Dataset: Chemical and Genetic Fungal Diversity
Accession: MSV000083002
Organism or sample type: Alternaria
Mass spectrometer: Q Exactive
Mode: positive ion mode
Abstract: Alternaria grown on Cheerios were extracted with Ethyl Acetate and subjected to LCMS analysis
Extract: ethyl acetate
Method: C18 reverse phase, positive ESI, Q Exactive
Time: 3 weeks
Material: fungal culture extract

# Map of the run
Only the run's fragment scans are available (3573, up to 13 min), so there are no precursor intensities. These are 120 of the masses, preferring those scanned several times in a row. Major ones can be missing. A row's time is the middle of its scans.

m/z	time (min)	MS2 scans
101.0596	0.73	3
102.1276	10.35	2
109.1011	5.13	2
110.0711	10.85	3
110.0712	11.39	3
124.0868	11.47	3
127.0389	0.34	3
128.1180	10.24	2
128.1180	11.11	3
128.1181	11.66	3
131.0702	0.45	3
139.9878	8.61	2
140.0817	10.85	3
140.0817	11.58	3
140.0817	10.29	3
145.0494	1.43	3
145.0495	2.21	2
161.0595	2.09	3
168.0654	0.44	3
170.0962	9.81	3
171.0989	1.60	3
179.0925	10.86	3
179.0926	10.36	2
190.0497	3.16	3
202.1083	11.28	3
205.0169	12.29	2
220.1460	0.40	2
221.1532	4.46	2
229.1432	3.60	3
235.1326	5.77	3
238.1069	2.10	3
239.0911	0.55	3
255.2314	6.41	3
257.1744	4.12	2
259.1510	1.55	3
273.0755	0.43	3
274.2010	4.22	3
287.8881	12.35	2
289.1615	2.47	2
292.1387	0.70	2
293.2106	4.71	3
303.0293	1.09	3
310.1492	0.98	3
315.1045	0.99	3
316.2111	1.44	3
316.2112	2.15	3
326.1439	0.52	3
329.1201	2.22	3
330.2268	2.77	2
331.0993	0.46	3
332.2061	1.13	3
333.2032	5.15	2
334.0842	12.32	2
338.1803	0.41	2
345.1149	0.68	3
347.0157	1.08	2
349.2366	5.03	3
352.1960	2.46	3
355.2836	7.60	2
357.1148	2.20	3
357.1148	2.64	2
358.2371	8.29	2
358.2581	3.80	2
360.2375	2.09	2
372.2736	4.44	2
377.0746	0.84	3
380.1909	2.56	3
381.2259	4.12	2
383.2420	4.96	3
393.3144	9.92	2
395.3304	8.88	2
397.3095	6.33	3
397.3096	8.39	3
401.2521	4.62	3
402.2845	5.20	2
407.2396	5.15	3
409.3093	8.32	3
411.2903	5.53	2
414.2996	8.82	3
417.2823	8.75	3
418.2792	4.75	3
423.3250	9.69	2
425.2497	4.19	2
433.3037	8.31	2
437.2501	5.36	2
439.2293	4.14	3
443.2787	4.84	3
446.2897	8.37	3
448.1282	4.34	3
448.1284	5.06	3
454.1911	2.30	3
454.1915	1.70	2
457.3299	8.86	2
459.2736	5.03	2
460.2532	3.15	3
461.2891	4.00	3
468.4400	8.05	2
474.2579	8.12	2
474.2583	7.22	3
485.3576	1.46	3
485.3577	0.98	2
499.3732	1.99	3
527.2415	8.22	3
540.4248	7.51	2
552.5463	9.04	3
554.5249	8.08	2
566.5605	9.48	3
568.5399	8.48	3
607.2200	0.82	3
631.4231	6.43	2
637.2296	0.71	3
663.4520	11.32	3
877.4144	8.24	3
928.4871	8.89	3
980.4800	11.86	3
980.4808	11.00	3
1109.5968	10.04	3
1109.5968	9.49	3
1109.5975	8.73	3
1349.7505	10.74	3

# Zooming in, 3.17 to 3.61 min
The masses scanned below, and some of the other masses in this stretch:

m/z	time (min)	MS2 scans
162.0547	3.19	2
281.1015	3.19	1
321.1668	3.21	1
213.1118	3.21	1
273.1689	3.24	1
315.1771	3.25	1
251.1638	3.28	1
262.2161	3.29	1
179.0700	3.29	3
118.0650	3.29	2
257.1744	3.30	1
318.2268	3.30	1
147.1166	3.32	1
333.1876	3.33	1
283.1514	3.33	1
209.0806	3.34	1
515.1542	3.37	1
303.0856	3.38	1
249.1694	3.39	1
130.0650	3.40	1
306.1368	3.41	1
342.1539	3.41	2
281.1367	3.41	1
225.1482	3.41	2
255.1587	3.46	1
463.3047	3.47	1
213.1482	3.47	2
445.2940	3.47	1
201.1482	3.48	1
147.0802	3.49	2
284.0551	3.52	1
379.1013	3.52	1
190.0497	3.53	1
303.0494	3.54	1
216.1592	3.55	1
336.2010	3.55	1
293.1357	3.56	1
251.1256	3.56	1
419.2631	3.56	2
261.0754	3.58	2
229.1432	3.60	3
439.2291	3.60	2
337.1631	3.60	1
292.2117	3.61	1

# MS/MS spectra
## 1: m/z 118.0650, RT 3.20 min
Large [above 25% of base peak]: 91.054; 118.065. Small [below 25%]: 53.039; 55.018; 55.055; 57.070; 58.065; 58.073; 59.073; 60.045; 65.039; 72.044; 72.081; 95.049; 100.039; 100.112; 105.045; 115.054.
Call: The ion is C8H8N+. Confidence 1.00.
Peaks:
53.039: C4H5+ (C4H3N lost)
91.054: C7H7+ (HCN lost)
118.065: precursor

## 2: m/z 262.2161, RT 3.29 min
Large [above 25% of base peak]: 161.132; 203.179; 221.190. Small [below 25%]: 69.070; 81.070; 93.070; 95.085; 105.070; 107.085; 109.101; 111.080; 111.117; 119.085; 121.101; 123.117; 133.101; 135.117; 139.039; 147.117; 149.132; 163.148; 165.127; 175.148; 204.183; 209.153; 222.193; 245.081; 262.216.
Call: The ion is C17H28NO+. Confidence 0.94.
Peaks:
81.070: C6H9+ (C11H19NO lost)
95.085: C7H11+ (C10H17NO lost)
107.085: C8H11+ (C9H17NO lost)
109.101: C8H13+ (C9H15NO lost)
119.085: C9H11+ (C8H17NO lost)
123.117: C9H15+ (C8H13NO lost)
133.101: C10H13+ (C7H15NO lost)
147.117: C11H15+ (C6H13NO lost)
149.132: C11H17+ (C6H11NO lost)
161.132: C12H17+ (C5H11NO lost)
163.148: C12H19+ (C5H9NO lost)
175.148: C13H19+ (C4H9NO lost)
203.179: C15H23+ (C2H5NO lost)
221.190: C15H25O+ (C2H3N lost)
262.216: precursor

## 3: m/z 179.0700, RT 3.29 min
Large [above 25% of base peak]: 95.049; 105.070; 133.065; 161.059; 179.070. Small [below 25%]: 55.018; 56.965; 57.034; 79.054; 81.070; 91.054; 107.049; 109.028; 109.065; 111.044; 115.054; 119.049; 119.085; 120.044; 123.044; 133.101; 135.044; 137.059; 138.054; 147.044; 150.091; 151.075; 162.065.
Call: Likely formula C10H10O3 ([M+H]+, ion C10H11O3+). Confidence 0.87.
Peaks:
55.018: C3H3O+ (C7H8O2 lost)
57.034: C3H5O+ (C7H6O2 lost)
79.054: C6H7+ (C4H4O3 lost)
81.070: C6H9+ (C4H2O3 lost)
91.054: C7H7+ (C3H4O3 lost)
95.049: C6H7O+ (C4H4O2 lost)
105.070: C8H9+ (C2H2O3 lost)
107.049: C7H7O+ (C3H4O2 lost)
109.028: C6H5O2+ (C4H6O lost)
109.065: C7H9O+ (C3H2O2 lost)
111.044: C6H7O2+ (C4H4O lost)
115.054: C9H7+ (CH2O2 + H2O lost)
119.049: C8H7O+ (C2H4O2 lost)
123.044: C7H7O2+ (C3H4O lost)
133.065: C9H9O+ (CH2O2 lost)
135.044: C8H7O2+ (C2H4O lost)
137.059: C8H9O2+ (C2H2O lost)
147.044: C9H7O2+ (CH4O lost)
151.075: C9H11O2+ (CO lost)
161.059: C10H9O2+ (H2O lost)
179.070: precursor

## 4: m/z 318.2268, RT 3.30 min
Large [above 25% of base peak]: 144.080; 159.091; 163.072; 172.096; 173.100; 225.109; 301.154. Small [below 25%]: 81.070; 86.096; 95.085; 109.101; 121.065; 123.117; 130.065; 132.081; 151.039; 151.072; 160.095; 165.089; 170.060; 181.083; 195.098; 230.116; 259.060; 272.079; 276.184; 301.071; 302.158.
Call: The ion is C16H32NO5+. A better scan would help confirm this. Much of the strong signal is not assigned to this ion.

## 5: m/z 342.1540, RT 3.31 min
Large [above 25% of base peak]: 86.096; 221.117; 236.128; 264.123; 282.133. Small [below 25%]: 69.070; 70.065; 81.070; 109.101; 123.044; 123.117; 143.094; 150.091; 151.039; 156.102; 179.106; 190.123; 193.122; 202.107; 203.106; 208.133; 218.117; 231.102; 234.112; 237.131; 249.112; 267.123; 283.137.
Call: The ion is C16H24NO7+. Confidence 0.99.
Peaks:
69.070: C5H9+
70.065: C4H8N+
81.070: C6H9+
86.096: C5H12N+
109.101: C8H13+
123.044: C7H7O2+
123.117: C9H15+
150.091: C9H12NO+ (C7H12O6 lost)
151.039: C8H7O3+ (C8H17NO4 lost)
156.102: C8H14NO2+ (C8H10O5 lost)
179.106: C11H15O2+ (C5H9NO5 lost)
190.123: C12H16NO+ (C4H8O6 lost)
193.122: C12H17O2+ (C4H7NO5 lost)
202.107: C9H16NO4+ (C7H8O3 lost)
203.106: C13H15O2+ (C3H9NO5 lost)
208.133: C12H18NO2+ (C4H6O5 lost)
218.117: C13H16NO2+ (C3H8O5 lost)
221.117: C13H17O3+ (C3H7NO4 lost)
231.102: C14H15O3+
234.112: C13H16NO3+ (C3H8O4 lost)
236.128: C13H18NO3+ (C3H6O4 lost)
249.112: C14H17O4+ (C2H7NO3 lost)
264.123: C14H18NO4+ (C2H6O3 lost)
267.123: C14H19O5+ (C2H5NO2 lost)
282.133: C14H20NO5+ (C2H4O2 lost)

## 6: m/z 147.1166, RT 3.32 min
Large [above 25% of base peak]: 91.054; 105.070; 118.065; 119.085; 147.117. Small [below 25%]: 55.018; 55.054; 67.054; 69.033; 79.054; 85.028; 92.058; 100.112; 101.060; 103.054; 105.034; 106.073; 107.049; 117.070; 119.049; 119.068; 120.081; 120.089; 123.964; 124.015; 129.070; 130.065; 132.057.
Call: The ion is C11H15+. Possibly formed in the source. Confidence 0.91.
Peaks:
55.054: C4H7+ (C7H8 lost)
67.054: C5H7+ (C6H8 lost)
79.054: C6H7+ (C5H8 lost)
91.054: C7H7+ (C4H8 lost)
103.054: C8H7+ (C3H8 lost)
105.070: C8H9+ (C3H6 lost)
117.070: C9H9+ (C2H6 lost)
119.085: C9H11+ (C2H4 lost)
147.117: precursor

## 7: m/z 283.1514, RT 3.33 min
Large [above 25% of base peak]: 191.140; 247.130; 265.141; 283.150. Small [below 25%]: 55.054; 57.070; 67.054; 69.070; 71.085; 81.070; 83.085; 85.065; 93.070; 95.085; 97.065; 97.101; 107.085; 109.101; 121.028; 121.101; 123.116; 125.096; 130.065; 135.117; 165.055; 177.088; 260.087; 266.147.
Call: The ion is C13H24NaO5+. This ion alone may not settle the call. Confidence 0.95.
Peaks:
55.054: C4H7+
57.070: C4H9+
67.054: C5H7+
69.070: C5H9+
71.085: C5H11+
81.070: C6H9+
83.085: C6H11+
85.065: C5H9O+ (C8H15NaO4 lost)
93.070: C7H9+
95.085: C7H11+ (C6H13NaO5 lost)
97.065: C6H9O+ (C7H15NaO4 lost)
97.101: C7H13+ (C6H11NaO5 lost)
107.085: C8H11+
109.101: C8H13+ (C5H11NaO5 lost)
121.028: C7H5O2+
123.116: C9H15+ (C4H9NaO5 lost)
125.096: C8H13O+ (C5H11NaO4 lost)
135.117: C10H15+
177.088: C9H14NaO2+ (C4H10O3 lost)
191.140: C11H20NaO+ (C2H4O4 lost)
265.141: C13H22NaO4+ (H2O lost)
283.150: precursor

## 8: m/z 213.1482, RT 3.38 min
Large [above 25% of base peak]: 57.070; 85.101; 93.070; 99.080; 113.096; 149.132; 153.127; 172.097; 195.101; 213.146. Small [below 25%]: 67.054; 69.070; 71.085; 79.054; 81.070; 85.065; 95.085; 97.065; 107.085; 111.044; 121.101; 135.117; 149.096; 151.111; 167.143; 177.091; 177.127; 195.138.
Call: The ion is C12H21O3+. Confidence 1.00.
Peaks:
57.070: C4H9+ (C8H12O3 lost)
67.054: C5H7+ (C7H14O3 lost)
69.070: C5H9+ (C7H12O3 lost)
71.085: C5H11+ (C7H10O3 lost)
79.054: C6H7+ (C6H14O3 lost)
81.070: C6H9+ (C6H12O3 lost)
85.065: C5H9O+ (C7H12O2 lost)
85.101: C6H13+ (C6H8O3 lost)
93.070: C7H9+ (C5H12O3 lost)
95.085: C7H11+ (C5H10O3 lost)
97.065: C6H9O+ (C6H12O2 lost)
99.080: C6H11O+ (C6H10O2 lost)
107.085: C8H11+ (C4H10O3 lost)
111.044: C6H7O2+ (C6H14O lost)
113.096: C7H13O+ (C5H8O2 lost)
135.117: C10H15+ (C2H6O3 lost)
149.096: C10H13O+
149.132: C11H17+ (CH2O2 + H2O lost)
151.111: C10H15O+ (C2H6O2 lost)
153.127: C10H17O+ (C2H4O2 lost)
167.143: C11H19O+ (CH2O2 lost)
177.127: C12H17O+ (2 H2O lost)
195.138: C12H19O2+ (H2O lost)
213.146: precursor

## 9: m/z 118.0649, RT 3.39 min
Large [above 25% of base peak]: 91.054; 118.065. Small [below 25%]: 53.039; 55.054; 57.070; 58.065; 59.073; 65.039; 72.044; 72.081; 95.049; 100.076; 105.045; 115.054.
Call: The ion is C8H8N+. Confidence 1.00.
Peaks:
53.039: C4H5+ (C4H3N lost)
91.054: C7H7+ (HCN lost)
118.065: precursor

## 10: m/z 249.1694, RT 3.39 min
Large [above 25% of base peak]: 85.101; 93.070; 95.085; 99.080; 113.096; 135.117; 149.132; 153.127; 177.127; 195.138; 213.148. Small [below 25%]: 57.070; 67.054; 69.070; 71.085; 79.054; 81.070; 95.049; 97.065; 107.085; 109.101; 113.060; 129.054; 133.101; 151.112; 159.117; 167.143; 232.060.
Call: Likely formula C12H24O5 ([M+H]+, ion C12H25O5+). Confidence 0.98.
Peaks:
57.070: C4H9+ (C8H16O5 lost)
67.054: C5H7+
69.070: C5H9+ (C7H16O5 lost)
71.085: C5H11+ (C7H14O5 lost)
79.054: C6H7+
81.070: C6H9+
85.101: C6H13+ (C6H12O5 lost)
93.070: C7H9+
95.049: C6H7O+
95.085: C7H11+
97.065: C6H9O+
99.080: C6H11O+ (C6H14O4 lost)
107.085: C8H11+
109.101: C8H13+
113.060: C6H9O2+
113.096: C7H13O+ (C5H12O4 lost)
129.054: C6H9O3+
133.101: C10H13+
135.117: C10H15+
149.132: C11H17+
151.112: C10H15O+
153.127: C10H17O+
159.117: C12H15+
167.143: C11H19O+
177.127: C12H17O+
195.138: C12H19O2+ (3 H2O lost)
213.148: C12H21O3+ (2 H2O lost)

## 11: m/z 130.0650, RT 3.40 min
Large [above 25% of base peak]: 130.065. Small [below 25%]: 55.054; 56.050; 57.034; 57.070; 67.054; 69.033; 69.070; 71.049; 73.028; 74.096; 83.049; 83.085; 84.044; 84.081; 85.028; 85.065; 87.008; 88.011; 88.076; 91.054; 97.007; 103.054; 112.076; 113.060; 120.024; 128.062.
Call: Ion formula probably C9H8N+.

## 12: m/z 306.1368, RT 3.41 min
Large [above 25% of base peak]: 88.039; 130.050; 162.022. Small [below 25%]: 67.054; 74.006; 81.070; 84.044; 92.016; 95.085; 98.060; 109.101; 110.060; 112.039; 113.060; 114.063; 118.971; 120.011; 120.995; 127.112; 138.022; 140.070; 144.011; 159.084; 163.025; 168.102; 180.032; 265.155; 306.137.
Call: Likely formula C13H23NO5S ([M+H]+, ion C13H24NO5S+). Confidence 0.77. Likely class: Carboxylic acids and derivatives.
Peaks:
67.054: C5H7+
74.006: C2H4NS+
81.070: C6H9+
84.044: C4H6NO+
88.039: C3H6NO2+
98.060: C5H8NO+
109.101: C8H13+ (C5H11NO5S lost)
110.060: C6H8NO+ (C7H16O4S lost)
113.060: C6H9O2+ (C7H15NO3S lost)
120.011: C3H6NO2S+ (C10H18O3 lost)
120.995: C3H5O3S+ (C10H19NO2 lost)
127.112: C8H15O+ (C5H9NO4S lost)
130.050: C5H8NO3+ (C8H16O2S lost)
138.022: C3H8NO3S+ (C10H16O2 lost)
140.070: C7H10NO2+ (C6H14O3S lost)
159.084: C8H15OS+ (C5H9NO4 lost)
162.022: C5H8NO3S+ (C8H16O2 lost)
168.102: C9H14NO2+ (C4H10O3S lost)
180.032: C5H10NO4S+ (C8H14O lost)
306.137: precursor

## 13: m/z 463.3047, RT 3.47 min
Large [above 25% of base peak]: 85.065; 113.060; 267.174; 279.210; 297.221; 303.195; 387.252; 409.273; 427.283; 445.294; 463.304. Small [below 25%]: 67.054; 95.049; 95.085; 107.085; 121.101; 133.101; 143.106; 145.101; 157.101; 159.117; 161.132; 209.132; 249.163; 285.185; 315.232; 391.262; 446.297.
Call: The ion is C27H43O6+. Confidence 1.00.
Peaks:
67.054: C5H7+
85.065: C5H9O+
95.049: C6H7O+
95.085: C7H11+
107.085: C8H11+
113.060: C6H9O2+
133.101: C10H13+
143.106: C8H15O2+
145.101: C11H13+
157.101: C12H13+
159.117: C12H15+
161.132: C12H17+
209.132: C16H17+
249.163: C19H21+
285.185: C19H25O2+ (C8H18O4 lost)
297.221: C21H29O+ (C6H14O5 lost)
303.195: C19H27O3+ (C8H16O3 lost)
315.232: C21H31O2+ (C6H12O4 lost)
387.252: C24H35O4+ (C3H8O2 lost)
391.262: C27H35O2+
409.273: C27H37O3+ (3 H2O lost)
427.283: C27H39O4+ (2 H2O lost)
445.294: C27H41O5+ (H2O lost)
463.304: precursor

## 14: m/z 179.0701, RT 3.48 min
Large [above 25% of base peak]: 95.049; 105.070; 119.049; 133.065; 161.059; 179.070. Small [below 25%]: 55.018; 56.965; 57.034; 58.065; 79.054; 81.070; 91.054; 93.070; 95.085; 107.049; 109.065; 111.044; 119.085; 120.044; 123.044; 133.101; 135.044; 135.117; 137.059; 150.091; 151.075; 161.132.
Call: The ion is C10H11O3+. Confidence 1.00.
Peaks:
55.018: C3H3O+ (C7H8O2 lost)
57.034: C3H5O+ (C7H6O2 lost)
79.054: C6H7+ (C4H4O3 lost)
81.070: C6H9+ (C4H2O3 lost)
91.054: C7H7+ (C3H4O3 lost)
93.070: C7H9+ (C3H2O3 lost)
95.049: C6H7O+ (C4H4O2 lost)
95.085: C7H11+ (C3O3 lost)
105.070: C8H9+ (C2H2O3 lost)
107.049: C7H7O+ (C3H4O2 lost)
109.065: C7H9O+ (C3H2O2 lost)
111.044: C6H7O2+ (C4H4O lost)
119.049: C8H7O+ (C2H4O2 lost)
123.044: C7H7O2+ (C3H4O lost)
133.065: C9H9O+ (CH2O2 lost)
135.044: C8H7O2+ (C2H4O lost)
137.059: C8H9O2+ (C2H2O lost)
151.075: C9H11O2+ (CO lost)
161.059: C10H9O2+ (H2O lost)
179.070: precursor

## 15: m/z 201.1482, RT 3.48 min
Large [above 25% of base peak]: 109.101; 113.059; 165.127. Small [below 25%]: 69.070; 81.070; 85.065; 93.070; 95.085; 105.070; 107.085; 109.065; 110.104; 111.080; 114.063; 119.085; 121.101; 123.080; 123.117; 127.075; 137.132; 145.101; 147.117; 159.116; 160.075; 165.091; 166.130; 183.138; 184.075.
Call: Likely formula C11H20O3 ([M+H]+, ion C11H21O3+). Confidence 0.97.
Peaks:
69.070: C5H9+ (C6H12O3 lost)
81.070: C6H9+ (C5H12O3 lost)
95.085: C7H11+ (C4H10O3 lost)
107.085: C8H11+
109.101: C8H13+ (C3H8O3 lost)
113.059: C6H9O2+ (C5H12O lost)
123.117: C9H15+ (C2H6O3 lost)
127.075: C7H11O2+ (C4H10O lost)
137.132: C10H17+ (CH2O2 + H2O lost)
147.117: C11H15+ (3 H2O lost)
165.127: C11H17O+ (2 H2O lost)
183.138: C11H19O2+ (H2O lost)

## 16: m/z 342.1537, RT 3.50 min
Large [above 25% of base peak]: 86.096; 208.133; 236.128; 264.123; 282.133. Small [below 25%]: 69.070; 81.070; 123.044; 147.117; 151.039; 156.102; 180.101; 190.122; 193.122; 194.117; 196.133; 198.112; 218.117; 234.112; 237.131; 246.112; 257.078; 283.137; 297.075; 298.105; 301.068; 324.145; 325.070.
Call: The ion is C16H24NO7+. Confidence 0.99.
Peaks:
69.070: C5H9+
81.070: C6H9+
86.096: C5H12N+
123.044: C7H7O2+
147.117: C11H15+ (C5H9NO7 lost)
151.039: C8H7O3+ (C8H17NO4 lost)
156.102: C8H14NO2+ (C8H10O5 lost)
180.101: C10H14NO2+ (C6H10O5 lost)
190.122: C12H16NO+ (C4H8O6 lost)
193.122: C12H17O2+ (C4H7NO5 lost)
194.117: C11H16NO2+ (C5H8O5 lost)
196.133: C11H18NO2+ (C5H6O5 lost)
198.112: C10H16NO3+ (C6H8O4 lost)
208.133: C12H18NO2+ (C4H6O5 lost)
218.117: C13H16NO2+ (C3H8O5 lost)
234.112: C13H16NO3+ (C3H8O4 lost)
236.128: C13H18NO3+ (C3H6O4 lost)
246.112: C14H16NO3+
264.123: C14H18NO4+ (C2H6O3 lost)
282.133: C14H20NO5+ (C2H4O2 lost)
324.145: C16H22NO6+ (H2O lost)

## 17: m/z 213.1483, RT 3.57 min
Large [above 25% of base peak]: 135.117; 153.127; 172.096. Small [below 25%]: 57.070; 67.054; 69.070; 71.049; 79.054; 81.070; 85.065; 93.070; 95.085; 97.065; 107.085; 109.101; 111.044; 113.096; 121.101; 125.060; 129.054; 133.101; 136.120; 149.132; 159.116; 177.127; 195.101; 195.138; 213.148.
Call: Elutes with scan 10, and together they fit one molecule, C12H24O5, as [M+H]+ there and [M+H-2H2O]+ here. That would make the ion C12H21O3+.
Peaks:
57.070: C4H9+ (C8H12O3 lost)
67.054: C5H7+ (C7H14O3 lost)
69.070: C5H9+ (C7H12O3 lost)
71.049: C4H7O+ (C8H14O2 lost)
79.054: C6H7+ (C6H14O3 lost)
81.070: C6H9+ (C6H12O3 lost)
85.065: C5H9O+ (C7H12O2 lost)
93.070: C7H9+ (C5H12O3 lost)
95.085: C7H11+ (C5H10O3 lost)
97.065: C6H9O+ (C6H12O2 lost)
107.085: C8H11+ (C4H10O3 lost)
109.101: C8H13+ (C4H8O3 lost)
111.044: C6H7O2+ (C6H14O lost)
113.096: C7H13O+ (C5H8O2 lost)
125.060: C7H9O2+ (C5H12O lost)
133.101: C10H13+
135.117: C10H15+ (C2H6O3 lost)
153.127: C10H17O+ (C2H4O2 lost)
159.116: C12H15+ (3 H2O lost)
177.127: C12H17O+ (2 H2O lost)
195.138: C12H19O2+ (H2O lost)
213.148: precursor

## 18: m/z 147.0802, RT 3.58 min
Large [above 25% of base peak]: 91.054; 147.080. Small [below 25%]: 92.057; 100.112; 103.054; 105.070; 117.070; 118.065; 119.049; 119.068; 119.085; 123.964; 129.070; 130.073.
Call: The ion is C10H11O+. Confidence 1.00. Likely class: Benzene and substituted derivatives.
Peaks:
91.054: C7H7+ (C3H4O lost)
105.070: C8H9+ (C2H2O lost)
117.070: C9H9+ (CH2O lost)
119.049: C8H7O+ (C2H4 lost)
119.085: C9H11+ (CO lost)
129.070: C10H9+ (H2O lost)
147.080: precursor

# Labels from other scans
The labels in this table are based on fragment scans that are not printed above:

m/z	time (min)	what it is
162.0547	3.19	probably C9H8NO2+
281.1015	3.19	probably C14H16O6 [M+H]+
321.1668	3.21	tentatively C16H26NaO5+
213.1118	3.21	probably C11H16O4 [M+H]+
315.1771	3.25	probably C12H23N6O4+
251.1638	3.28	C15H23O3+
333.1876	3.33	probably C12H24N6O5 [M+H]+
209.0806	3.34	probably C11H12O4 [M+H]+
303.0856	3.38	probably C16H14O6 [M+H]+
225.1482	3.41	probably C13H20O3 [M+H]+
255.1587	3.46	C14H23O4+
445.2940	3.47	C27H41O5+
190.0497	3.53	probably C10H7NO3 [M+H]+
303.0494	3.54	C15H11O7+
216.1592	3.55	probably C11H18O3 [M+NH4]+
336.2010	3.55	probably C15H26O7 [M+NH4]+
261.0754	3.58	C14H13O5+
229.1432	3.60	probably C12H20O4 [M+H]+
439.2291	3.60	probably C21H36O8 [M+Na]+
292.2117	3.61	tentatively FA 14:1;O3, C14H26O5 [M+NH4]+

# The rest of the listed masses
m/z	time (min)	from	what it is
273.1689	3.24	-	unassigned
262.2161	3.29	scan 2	C17H28NO+
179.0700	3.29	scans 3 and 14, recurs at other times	probably C10H10O3 [M+H]+ (perhaps background, or a peak's tail)
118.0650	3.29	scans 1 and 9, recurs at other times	C8H8N+ (perhaps background, or a peak's tail)
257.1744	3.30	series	probably a PEG-type polymer or detergent, one of a series 44.026 Da apart in neutral mass
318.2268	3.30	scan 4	probably C16H32NO5+ (the spectrum may be mixed)
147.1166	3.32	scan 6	probably C11H15+
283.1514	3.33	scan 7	probably C13H24NaO5+
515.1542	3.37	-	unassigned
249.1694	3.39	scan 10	probably C12H24O5 [M+H]+
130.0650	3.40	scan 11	tentatively C9H8N+
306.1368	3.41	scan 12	probably C13H23NO5S [M+H]+
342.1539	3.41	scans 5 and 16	C16H24NO7+
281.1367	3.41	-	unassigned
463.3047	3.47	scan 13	C27H43O6+
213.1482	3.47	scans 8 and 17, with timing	probably [M+H-2H2O]+ of the molecule that gives 249.1694 (C12H24O5)
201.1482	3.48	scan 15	probably C11H20O3 [M+H]+
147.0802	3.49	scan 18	C10H11O+
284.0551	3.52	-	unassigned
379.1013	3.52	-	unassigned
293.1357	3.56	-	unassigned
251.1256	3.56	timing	probably [M+Na]+ of the molecule that gives 229.1432 (C12H20O4)
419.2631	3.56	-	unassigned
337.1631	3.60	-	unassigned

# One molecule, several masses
- At 3.39 min, 2 masses probably come from one molecule, C12H24O5: 249.1694 [M+H]+ and 213.1482 [M+H-2H2O]+.
- At 3.60 min, 2 masses probably come from one molecule, C12H20O4: 229.1432 [M+H]+ and 251.1256 [M+Na]+.